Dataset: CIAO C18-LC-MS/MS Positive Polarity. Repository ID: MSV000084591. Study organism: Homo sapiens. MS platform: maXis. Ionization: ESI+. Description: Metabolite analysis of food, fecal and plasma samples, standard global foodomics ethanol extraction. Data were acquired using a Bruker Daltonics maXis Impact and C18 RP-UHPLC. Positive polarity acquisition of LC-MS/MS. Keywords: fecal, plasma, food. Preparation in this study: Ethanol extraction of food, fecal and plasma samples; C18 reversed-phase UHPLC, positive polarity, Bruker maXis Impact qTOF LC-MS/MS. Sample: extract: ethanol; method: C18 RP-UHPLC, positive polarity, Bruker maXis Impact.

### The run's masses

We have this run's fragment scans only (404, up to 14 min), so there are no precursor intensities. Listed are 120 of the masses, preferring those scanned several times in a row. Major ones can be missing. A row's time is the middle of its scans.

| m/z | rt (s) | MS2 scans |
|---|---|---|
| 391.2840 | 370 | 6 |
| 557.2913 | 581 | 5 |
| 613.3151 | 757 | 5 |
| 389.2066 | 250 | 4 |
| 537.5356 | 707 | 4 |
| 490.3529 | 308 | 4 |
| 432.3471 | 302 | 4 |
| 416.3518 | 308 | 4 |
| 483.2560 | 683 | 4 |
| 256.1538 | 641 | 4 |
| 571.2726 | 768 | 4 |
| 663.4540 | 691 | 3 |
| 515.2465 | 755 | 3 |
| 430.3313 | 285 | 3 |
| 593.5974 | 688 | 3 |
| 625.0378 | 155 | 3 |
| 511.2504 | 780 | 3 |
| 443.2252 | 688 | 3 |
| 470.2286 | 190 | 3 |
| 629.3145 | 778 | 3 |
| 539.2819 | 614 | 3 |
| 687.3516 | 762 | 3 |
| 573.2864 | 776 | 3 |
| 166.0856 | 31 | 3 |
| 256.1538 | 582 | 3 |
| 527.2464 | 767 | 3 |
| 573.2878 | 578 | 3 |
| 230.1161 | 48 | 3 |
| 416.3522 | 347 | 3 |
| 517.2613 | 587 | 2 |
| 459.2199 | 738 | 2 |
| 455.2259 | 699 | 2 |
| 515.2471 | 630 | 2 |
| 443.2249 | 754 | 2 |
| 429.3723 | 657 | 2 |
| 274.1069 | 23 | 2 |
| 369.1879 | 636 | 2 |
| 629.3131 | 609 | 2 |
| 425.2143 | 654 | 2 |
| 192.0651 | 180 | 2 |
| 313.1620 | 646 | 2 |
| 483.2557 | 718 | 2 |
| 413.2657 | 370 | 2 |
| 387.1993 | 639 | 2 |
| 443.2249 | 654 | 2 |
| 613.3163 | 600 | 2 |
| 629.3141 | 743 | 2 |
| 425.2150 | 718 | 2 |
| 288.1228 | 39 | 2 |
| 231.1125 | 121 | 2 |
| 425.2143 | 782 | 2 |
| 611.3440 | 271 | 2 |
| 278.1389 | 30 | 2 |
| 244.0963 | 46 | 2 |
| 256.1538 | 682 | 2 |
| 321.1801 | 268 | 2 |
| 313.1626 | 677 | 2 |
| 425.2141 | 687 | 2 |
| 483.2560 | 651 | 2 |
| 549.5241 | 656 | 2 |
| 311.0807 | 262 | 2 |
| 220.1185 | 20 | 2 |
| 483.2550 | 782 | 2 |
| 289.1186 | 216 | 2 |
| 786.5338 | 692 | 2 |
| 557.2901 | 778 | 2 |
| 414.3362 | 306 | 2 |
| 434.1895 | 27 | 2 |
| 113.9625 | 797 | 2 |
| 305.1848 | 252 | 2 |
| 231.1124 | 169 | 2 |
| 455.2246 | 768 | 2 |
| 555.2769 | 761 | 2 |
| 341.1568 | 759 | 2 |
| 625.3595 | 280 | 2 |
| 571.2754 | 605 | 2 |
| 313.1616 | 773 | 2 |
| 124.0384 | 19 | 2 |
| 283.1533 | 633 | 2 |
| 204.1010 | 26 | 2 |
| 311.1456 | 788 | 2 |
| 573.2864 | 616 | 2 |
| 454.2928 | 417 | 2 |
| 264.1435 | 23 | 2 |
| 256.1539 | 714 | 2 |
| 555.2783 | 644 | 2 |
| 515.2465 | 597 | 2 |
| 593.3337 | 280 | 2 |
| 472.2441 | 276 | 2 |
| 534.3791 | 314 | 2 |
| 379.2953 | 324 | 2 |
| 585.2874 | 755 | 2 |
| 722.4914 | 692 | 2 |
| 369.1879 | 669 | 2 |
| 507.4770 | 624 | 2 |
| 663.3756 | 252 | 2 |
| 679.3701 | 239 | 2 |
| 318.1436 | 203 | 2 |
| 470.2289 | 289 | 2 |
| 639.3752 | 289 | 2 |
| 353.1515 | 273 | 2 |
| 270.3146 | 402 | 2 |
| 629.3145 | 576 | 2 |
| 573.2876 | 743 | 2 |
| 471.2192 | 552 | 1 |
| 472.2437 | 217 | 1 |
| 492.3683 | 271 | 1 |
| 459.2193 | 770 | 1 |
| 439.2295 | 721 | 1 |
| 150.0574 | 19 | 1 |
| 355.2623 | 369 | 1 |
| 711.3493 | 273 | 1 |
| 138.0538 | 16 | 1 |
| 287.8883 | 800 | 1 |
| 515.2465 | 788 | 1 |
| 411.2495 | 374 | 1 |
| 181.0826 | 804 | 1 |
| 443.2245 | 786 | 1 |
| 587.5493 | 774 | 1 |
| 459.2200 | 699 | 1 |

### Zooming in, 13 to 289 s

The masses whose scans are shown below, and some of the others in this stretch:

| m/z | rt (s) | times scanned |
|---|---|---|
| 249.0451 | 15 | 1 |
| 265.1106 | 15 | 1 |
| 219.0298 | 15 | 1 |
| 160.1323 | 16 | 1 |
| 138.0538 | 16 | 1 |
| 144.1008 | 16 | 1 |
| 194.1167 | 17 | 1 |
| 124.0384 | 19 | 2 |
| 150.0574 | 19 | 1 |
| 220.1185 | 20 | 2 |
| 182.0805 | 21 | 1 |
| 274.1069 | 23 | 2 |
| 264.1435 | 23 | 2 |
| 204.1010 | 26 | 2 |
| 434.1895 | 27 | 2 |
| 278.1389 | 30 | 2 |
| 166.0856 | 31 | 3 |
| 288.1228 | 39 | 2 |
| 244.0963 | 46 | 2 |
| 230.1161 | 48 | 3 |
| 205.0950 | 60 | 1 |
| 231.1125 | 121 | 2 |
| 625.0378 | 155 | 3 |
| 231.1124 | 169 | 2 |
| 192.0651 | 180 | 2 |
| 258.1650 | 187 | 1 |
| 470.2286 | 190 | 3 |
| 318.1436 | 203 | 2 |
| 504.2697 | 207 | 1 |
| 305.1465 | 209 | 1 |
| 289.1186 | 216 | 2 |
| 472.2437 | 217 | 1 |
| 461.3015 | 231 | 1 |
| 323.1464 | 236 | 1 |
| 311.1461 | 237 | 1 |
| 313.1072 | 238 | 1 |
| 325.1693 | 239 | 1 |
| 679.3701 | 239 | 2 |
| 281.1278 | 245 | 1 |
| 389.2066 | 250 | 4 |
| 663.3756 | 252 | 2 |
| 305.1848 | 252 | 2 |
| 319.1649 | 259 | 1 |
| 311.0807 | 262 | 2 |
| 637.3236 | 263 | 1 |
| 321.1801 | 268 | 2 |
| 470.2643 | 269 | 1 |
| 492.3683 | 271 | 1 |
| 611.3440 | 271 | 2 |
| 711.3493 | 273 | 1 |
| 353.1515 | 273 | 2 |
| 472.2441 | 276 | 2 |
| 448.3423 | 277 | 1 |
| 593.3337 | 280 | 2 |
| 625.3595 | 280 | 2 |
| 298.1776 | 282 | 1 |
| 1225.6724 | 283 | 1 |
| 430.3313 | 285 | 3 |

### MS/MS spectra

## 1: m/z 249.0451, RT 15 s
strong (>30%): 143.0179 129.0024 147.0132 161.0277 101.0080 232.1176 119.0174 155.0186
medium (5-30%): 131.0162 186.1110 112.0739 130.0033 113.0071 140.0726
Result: Formula: undetermined. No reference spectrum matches.

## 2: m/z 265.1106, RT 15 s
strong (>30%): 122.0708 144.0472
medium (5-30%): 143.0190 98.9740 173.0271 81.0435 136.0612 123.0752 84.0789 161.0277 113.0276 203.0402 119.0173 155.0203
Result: Ion formula C12H17N4OS+; adduct and structure open. Likely class: Diazines.
Peak assignments:
  161.0277: C9H7NS+•
  144.0472: C6H10NOS+ (C6H7N3 lost)
  122.0708: C6H8N3+ (C6H9NOS lost)
  81.0435: C4H5N2+ (C8H12N2OS lost)

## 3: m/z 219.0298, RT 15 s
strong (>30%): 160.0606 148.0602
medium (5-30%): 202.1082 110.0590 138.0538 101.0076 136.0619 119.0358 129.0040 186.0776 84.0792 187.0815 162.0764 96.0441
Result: Formula: undetermined. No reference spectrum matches.

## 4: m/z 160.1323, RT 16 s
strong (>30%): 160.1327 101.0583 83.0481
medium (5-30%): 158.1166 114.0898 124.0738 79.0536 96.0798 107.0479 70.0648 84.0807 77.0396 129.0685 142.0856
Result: Best ion formula, uncertain: C8H18NO2+.
Peak assignments:
  160.1327: C8H18NO2+ (precursor)
  114.0898: C6H12NO+ (C2H6O lost)
  101.0583: C5H9O2+ (C3H9N lost)
  96.0798: C6H10N+
  84.0807: C5H10N+ (C3H8O2 lost)
  83.0481: C5H7O+
  79.0536: C6H7+
  70.0648: C4H8N+ (C4H10O2 lost)

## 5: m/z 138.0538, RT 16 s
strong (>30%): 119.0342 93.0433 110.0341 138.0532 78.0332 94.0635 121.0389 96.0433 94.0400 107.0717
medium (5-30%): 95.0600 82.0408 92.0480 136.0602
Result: Best ion formula, uncertain: C7H8NO2+.

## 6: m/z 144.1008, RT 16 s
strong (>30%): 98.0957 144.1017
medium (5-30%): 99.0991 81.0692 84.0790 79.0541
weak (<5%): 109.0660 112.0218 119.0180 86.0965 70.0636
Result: Ion formula C7H14NO2+; adduct and structure open. Likely class: Carboxylic acids and derivatives.
Peak assignments:
  144.1017: C7H14NO2+ (precursor)
  98.0957: C6H12N+ (CH2O2 lost)
  86.0965: C5H12N+ (C2H2O2 lost)
  81.0692: C6H9+ (CH5NO2 lost)
  79.0541: C6H7+

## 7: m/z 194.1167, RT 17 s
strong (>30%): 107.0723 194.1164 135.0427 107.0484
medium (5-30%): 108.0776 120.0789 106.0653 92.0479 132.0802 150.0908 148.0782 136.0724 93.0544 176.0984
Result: C11H16NO2+; most likely C11H15NO2 as [M+H]+. No structure assigned.
Peak assignments:
  194.1164: C11H16NO2+ (precursor)
  150.0908: C9H12NO+ (C2H4O lost)
  135.0427: C8H7O2+ (C3H9N lost)
  132.0802: C9H10N+ (C2H6O2 lost)
  107.0723: C7H9N+•
  107.0484: C7H7O+ (C4H9NO lost)
  106.0653: C7H8N+ (C4H8O2 lost)

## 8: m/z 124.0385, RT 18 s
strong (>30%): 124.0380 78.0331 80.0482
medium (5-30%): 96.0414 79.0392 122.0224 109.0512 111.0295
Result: Likely nicotinic acid, O=C(O)c1cccnc1 (C6H5NO2, [M+H]+). Likely class: Pyridines and derivatives.
Peak assignments:
  124.0380: C6H6NO2+ (precursor)
  80.0482: C5H6N+ (CO2 lost)
  78.0331: C5H4N+ (CH2O2 lost)
Possible structures for C6H5NO2 [M+H]+ (probability):
  89% nicotinic acid, O=C(O)c1cccnc1
  11% none of these

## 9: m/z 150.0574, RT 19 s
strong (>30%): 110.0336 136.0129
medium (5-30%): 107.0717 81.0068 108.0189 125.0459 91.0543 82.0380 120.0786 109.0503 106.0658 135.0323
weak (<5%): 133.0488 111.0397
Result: Best ion formula, uncertain: C5H12NO2S+. Some main peaks are unassigned, so the spectrum may be mixed.

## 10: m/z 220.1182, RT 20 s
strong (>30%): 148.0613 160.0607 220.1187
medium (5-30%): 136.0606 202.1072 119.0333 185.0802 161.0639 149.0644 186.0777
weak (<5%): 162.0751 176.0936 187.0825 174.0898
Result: [M+H]+ of C10H13N5O; best candidate, uncertain: Zeatin, CC(=CCNc1nc[nH]c2ncnc1-2)CO. Likely class: Imidazopyrimidines.
Peak assignments:
  220.1187: C10H14N5O+ (precursor)
  202.1072: C10H12N5+ (H2O lost)
  185.0802: C10H9N4+ (H2O + NH3 lost)
  160.0607: C7H6N5+ (C3H8O lost)
  148.0613: C6H6N5+ (C4H8O lost)
  136.0606: C5H6N5+ (C5H8O lost)
Possible structures for C10H13N5O [M+H]+ (probability):
  52% Zeatin, CC(=CCNc1nc[nH]c2ncnc1-2)CO
  7% CC1(C)OC1CNc1ncnc2nc[nH]c12 (in silico)
  4% 3-ethyl-1-(7H-purin-6-yl)azetidin-3-ol, CCC1(O)CN(c2ncnc3nc[nH]c23)C1
  37% none of these

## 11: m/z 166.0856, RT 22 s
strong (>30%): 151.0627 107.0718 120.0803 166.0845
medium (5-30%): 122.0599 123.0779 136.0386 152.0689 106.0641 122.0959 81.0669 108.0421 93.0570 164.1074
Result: C9H12NO2+; most likely C9H11NO2 as [M+H]+. No structure assigned.
Peak assignments:
  166.0845: C9H12NO2+ (precursor)
  151.0627: C8H9NO2+•
  136.0386: C7H6NO2+ (C2H6 lost)
  122.0959: C8H12N+ (CO2 lost)
  122.0599: C7H8NO+ (C2H4O lost)
  120.0803: C8H10N+ (CH2O2 lost)
  107.0718: C7H9N+•
  106.0641: C7H8N+ (C2H4O2 lost)

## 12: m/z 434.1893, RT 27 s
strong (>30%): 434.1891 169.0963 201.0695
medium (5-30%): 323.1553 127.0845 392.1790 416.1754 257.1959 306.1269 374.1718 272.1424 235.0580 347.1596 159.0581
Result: C17H32N5O4S2+; most likely C17H31N5O4S2 as [M+H]+. No structure assigned. This scan alone may not settle the call.
Peak assignments:
  434.1891: C17H32N5O4S2+ (precursor)
  416.1754: C17H30N5O3S2+ (H2O lost)
  347.1596: C13H25N5O4S+•
  323.1553: C12H27N4O2S2+ (C5H5NO2 lost)
  257.1959: C12H25N4O2+ (C5H7NO2S2 lost)
  235.0580: C10H9N3O4+•
  169.0963: C8H13N2O2+
  159.0581: C6H11N2OS+

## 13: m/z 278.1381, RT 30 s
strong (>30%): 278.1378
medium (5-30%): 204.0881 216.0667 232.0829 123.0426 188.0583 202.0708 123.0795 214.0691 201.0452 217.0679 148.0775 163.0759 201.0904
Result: Best ion formula, uncertain: C15H20NO4+.

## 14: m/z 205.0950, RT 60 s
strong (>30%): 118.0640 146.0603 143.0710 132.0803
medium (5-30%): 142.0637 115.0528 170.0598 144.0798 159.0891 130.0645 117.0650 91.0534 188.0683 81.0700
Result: Losses from the precursor: NH3 to 188.0683, CH2O2 to 159.0891. Low-mass fragments fit 144.0798 C10H10N+, 142.0637 C10H8N+, 132.0803 C9H10N+, 130.0645 C9H8N+, 118.0640 C8H8N+, 117.0650 C4H9N2O2+, 115.0528 C9H7+, 91.0534 C7H7+, 81.0700 C6H9+. Formula: undetermined. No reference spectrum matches.

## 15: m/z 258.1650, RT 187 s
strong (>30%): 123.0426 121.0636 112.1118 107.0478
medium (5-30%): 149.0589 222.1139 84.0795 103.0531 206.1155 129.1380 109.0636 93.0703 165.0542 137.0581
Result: Low-mass fragments fit 112.1118 C7H14N+, 93.0703 C7H9+. Formula: undetermined. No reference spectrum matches.

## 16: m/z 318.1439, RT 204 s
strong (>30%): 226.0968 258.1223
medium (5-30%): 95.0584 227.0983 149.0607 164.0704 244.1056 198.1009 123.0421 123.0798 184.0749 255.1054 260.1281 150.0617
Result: Best ion formula, uncertain: C16H20N3O4+.
Peak assignments:
  258.1223: C14H16N3O2+ (C2H4O2 lost)
  244.1056: C13H14N3O2+ (C3H6O2 lost)
  226.0968: C13H12N3O+ (C3H8O3 lost)
  198.1009: C12H12N3+ (C4H8O4 lost)
  184.0749: C12H10NO+ (C4H10N2O3 lost)
  164.0704: C9H10NO2+ (C7H10N2O2 lost)

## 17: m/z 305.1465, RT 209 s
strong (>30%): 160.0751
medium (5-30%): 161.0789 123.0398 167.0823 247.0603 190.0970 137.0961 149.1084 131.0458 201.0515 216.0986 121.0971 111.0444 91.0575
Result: Low-mass fragments fit 137.0961 C9H13O+, 111.0444 C6H7O2+. Formula: undetermined. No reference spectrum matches.

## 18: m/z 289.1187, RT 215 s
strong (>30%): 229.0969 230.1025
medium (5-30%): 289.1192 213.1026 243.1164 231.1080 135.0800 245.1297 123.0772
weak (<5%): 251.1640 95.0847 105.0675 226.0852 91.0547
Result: C15H17N2O4+; most likely C15H16N2O4 as [M+H]+. No structure assigned.
Peak assignments:
  289.1192: C15H17N2O4+ (precursor)
  229.0969: C13H13N2O2+ (C2H4O2 lost)
  226.0852: C14H12NO2+ (CH5NO2 lost)
  135.0800: C9H11O+ (C6H6N2O3 lost)
  95.0847: C7H11+ (C8H6N2O4 lost)

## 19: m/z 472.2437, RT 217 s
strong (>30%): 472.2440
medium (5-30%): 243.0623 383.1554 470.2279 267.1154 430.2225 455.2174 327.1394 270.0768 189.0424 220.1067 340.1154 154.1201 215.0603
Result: Best ion formula, uncertain: C25H34N3O6+. This scan alone may not settle the call.
Peak assignments:
  472.2440: C25H34N3O6+ (precursor)
  455.2174: C25H31N2O6+ (NH3 lost)
  430.2225: C24H32NO6+ (CH2N2 lost)
  340.1154: C19H18NO5+ (C6H16N2O lost)
  327.1394: C14H21N3O6+•
  220.1067: C11H14N3O2+

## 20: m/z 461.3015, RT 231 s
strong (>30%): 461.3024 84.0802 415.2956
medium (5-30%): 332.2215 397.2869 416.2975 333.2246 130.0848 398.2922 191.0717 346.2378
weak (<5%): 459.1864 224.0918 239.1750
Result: Losses from the precursor: CH2O2 to 415.2956. Low-mass fragments fit 84.0802 C5H10N+. Formula: undetermined. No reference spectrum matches.

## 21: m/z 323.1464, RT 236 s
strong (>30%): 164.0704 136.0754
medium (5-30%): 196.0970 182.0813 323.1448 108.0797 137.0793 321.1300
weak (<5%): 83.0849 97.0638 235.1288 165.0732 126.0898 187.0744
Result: Best ion formula, uncertain: C15H24NaO6+. The call may need more than this one scan. Some main peaks are unassigned, so the spectrum may be mixed.

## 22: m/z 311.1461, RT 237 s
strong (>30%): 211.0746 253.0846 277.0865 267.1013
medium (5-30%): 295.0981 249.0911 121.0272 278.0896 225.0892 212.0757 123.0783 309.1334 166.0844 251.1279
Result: Formula: undetermined. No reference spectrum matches.

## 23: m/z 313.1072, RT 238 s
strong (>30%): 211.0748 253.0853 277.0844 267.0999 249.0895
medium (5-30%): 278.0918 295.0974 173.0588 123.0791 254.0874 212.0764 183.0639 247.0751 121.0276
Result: C18H17O5+; most likely C18H16O5 as [M+H]+. No structure assigned.
Peak assignments:
  278.0918: C18H14O3+•
  277.0844: C18H13O3+ (2 H2O lost)
  267.0999: C17H15O3+ (CH2O2 lost)
  253.0853: C16H13O3+ (C2H4O2 lost)
  249.0895: C17H13O2+ (CH2O2 + H2O lost)
  247.0751: C17H11O2+
  211.0748: C14H11O2+ (C4H6O3 lost)
  173.0588: C11H9O2+ (C7H8O3 lost)
  121.0276: C7H5O2+ (C11H12O3 lost)

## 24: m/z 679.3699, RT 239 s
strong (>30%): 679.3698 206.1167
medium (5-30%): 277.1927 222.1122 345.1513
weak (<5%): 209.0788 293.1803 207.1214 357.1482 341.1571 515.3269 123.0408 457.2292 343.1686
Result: Formula candidates: C37H51N4O8+ 0.12. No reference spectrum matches.

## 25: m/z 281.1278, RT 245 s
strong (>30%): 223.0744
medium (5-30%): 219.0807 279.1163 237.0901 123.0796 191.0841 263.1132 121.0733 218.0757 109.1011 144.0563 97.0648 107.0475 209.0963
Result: Best ion formula, uncertain: C17H17N2O2+.
Peak assignments:
  237.0901: C16H13O2+ (CH4N2 lost)
  223.0744: C15H11O2+ (C2H6N2 lost)
  191.0841: C15H11+ (C2H6N2O2 lost)
  107.0475: C7H7O+ (C10H10N2O lost)
  97.0648: C6H9O+ (C11H8N2O lost)

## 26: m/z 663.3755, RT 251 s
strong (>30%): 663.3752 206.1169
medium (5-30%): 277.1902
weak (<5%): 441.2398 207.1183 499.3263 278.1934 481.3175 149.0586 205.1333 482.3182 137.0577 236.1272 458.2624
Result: Best ion formula, uncertain: C37H51N4O7+. This scan alone may not settle the call.
Peak assignments:
  663.3752: C37H51N4O7+ (precursor)
  441.2398: C30H33O3+
  277.1902: C16H25N2O2+
  206.1169: C12H16NO2+
  149.0586: C9H9O2+

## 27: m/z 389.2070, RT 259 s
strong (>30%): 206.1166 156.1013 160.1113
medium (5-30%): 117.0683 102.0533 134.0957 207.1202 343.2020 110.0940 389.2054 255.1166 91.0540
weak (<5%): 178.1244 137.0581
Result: Likely CC(NC(CCc1ccccc1)C(=O)O)C(=O)N1C(C(=O)O)CC2CCCC21 or a close isomer (C21H28N2O5, [M+H]+). Likely class: Carboxylic acids and derivatives.
Peak assignments:
  389.2054: C21H29N2O5+ (precursor)
  206.1166: C12H16NO2+ (C9H13NO3 lost)
  160.1113: C11H14N+
  156.1013: C8H14NO2+
  134.0957: C9H12N+
  117.0683: C9H9+
  91.0540: C7H7+

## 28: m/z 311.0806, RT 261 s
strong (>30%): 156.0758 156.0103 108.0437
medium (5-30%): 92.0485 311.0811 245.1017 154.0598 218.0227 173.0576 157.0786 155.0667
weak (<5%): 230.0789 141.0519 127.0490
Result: Likely Sulfadimethoxine, COc1cc(NS(=O)(=O)c2ccc(N)cc2)nc(OC)n1 (C12H14N4O4S, [M+H]+). Likely class: Benzene and substituted derivatives.
Peak assignments:
  311.0811: C12H15N4O4S+ (precursor)
  245.1017: C12H13N4O2+ (H2O2S lost)
  218.0227: C6H8N3O4S+ from *S(=O)(=O)Nc1cc(OC)nc(OC)n1
  156.0758: C6H10N3O2+ from *Nc1cc(OC)nc(OC)n1
  156.0103: C6H6NO2S+ from *S(=O)(=O)c1ccc(N)cc1
  154.0598: C6H8N3O2+ from *Nc1cc(OC)nc(OC)n1
  108.0437: C6H6NO+
  92.0485: C6H6N+ from *c1ccc(N)cc1
Possible structures for C12H14N4O4S [M+H]+ (probability):
  79% Sulfadimethoxine, COc1cc(NS(=O)(=O)c2ccc(N)cc2)nc(OC)n1
  9% sulphamoprine, COc1cc(OC)nc(NS(=O)(=O)c2ccc(N)cc2)n1
  5% Sulfadoxine, COc1ncnc(NS(=O)(=O)c2ccc(N)cc2)c1OC
  7% none of these

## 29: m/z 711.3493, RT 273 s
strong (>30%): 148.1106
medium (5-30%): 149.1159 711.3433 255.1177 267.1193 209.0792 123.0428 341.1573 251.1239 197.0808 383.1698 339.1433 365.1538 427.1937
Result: Best ion formula, uncertain: C39H47N6O7+.
Peak assignments:
  711.3433: C39H47N6O7+ (precursor)
  383.1698: C20H23N4O4+
  365.1538: C15H21N6O5+
  148.1106: C10H14N+

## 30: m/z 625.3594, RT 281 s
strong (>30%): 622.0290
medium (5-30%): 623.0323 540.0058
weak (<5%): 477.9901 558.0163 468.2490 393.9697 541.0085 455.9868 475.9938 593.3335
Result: Ion formula C34H49N4O7+; adduct and structure open. This scan alone may not settle the call. Some main peaks are unassigned, so the spectrum may be mixed.

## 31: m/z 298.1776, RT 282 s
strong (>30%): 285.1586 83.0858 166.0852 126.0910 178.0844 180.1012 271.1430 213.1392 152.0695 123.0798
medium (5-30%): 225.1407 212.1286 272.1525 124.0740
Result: Low-mass fragments fit 126.0910 C7H12NO+, 83.0858 C6H11+. Formula: undetermined. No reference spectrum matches.

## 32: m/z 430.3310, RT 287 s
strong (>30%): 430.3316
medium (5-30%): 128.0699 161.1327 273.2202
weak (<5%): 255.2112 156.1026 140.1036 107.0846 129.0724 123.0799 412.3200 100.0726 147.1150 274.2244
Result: C27H44NO3+; most likely C27H43NO3 as [M+H]+. No structure assigned. Likely class: Steroids and steroid derivatives.
Peak assignments:
  430.3316: C27H44NO3+ (precursor)
  412.3200: C27H42NO2+ (H2O lost)
  273.2202: C19H29O+ (C8H15NO2 lost)
  147.1150: C11H15+
  128.0699: C6H10NO2+
  107.0846: C8H11+

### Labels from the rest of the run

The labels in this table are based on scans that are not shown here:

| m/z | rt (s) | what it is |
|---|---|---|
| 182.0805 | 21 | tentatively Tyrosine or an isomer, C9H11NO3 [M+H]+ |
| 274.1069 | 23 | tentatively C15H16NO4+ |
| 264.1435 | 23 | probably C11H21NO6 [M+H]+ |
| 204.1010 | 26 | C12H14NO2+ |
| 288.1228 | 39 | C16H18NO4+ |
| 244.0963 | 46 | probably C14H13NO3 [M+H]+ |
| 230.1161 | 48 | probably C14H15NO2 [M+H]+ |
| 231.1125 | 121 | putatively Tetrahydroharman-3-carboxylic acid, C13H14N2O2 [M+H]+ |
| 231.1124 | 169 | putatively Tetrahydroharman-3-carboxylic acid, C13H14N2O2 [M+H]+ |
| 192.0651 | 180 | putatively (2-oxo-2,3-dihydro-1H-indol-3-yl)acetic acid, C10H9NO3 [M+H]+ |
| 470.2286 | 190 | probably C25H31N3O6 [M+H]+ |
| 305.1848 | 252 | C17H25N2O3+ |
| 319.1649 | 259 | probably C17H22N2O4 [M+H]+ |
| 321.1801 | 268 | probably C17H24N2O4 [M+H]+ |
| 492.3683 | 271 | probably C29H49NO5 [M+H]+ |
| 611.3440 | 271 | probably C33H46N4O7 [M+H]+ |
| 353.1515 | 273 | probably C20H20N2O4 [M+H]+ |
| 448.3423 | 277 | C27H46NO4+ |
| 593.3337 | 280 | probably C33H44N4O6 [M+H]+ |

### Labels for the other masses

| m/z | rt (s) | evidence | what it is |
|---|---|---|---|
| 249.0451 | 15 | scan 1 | unknown |
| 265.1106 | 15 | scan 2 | C12H17N4OS+ |
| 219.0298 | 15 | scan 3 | unknown |
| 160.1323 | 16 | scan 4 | tentatively C8H18NO2+ |
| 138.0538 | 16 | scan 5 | tentatively C7H8NO2+ |
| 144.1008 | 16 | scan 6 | C7H14NO2+ |
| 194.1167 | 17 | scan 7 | probably C11H15NO2 [M+H]+ |
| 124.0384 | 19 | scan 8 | likely nicotinic acid, C6H5NO2 [M+H]+ |
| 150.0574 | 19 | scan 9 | tentatively C5H12NO2S+ (the spectrum may be mixed) |
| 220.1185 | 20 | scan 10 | tentatively Zeatin, C10H13N5O [M+H]+ |
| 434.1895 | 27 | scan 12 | probably C17H31N5O4S2 [M+H]+ |
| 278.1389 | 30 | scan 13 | tentatively C15H20NO4+ |
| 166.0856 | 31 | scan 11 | probably C9H11NO2 [M+H]+ |
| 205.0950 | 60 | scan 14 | unknown |
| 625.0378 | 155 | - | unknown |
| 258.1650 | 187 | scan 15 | unknown |
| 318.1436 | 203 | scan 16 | tentatively C16H20N3O4+ |
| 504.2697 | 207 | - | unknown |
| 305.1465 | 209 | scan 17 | unknown |
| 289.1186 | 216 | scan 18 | probably C15H16N2O4 [M+H]+ |
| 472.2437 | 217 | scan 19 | tentatively C25H34N3O6+ |
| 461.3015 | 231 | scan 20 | unknown |
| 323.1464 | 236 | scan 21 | tentatively C15H24NaO6+ (the spectrum may be mixed) |
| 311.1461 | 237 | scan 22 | unknown |
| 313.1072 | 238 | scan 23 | probably C18H16O5 [M+H]+ |
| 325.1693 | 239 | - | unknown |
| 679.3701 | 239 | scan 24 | unknown |
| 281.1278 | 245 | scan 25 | tentatively C17H17N2O2+ |
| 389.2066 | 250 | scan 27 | likely CC(NC(CCc1ccccc1)C(=O)O)C(=O)N1C(C(=O)O)CC2CCCC21 or an isomer, C21H28N2O5 [M+H]+, often an added standard |
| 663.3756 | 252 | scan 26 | tentatively C37H51N4O7+ |
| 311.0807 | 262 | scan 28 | likely Sulfadimethoxine, C12H14N4O4S [M+H]+, often an added standard |
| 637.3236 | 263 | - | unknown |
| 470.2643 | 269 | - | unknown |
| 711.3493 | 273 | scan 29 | tentatively C39H47N6O7+ |
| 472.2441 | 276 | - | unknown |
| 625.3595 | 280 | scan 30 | probably C34H49N4O7+ (the spectrum may be mixed) |
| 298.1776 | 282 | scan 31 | unknown |
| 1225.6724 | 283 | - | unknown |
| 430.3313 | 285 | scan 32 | probably C27H43NO3 [M+H]+ |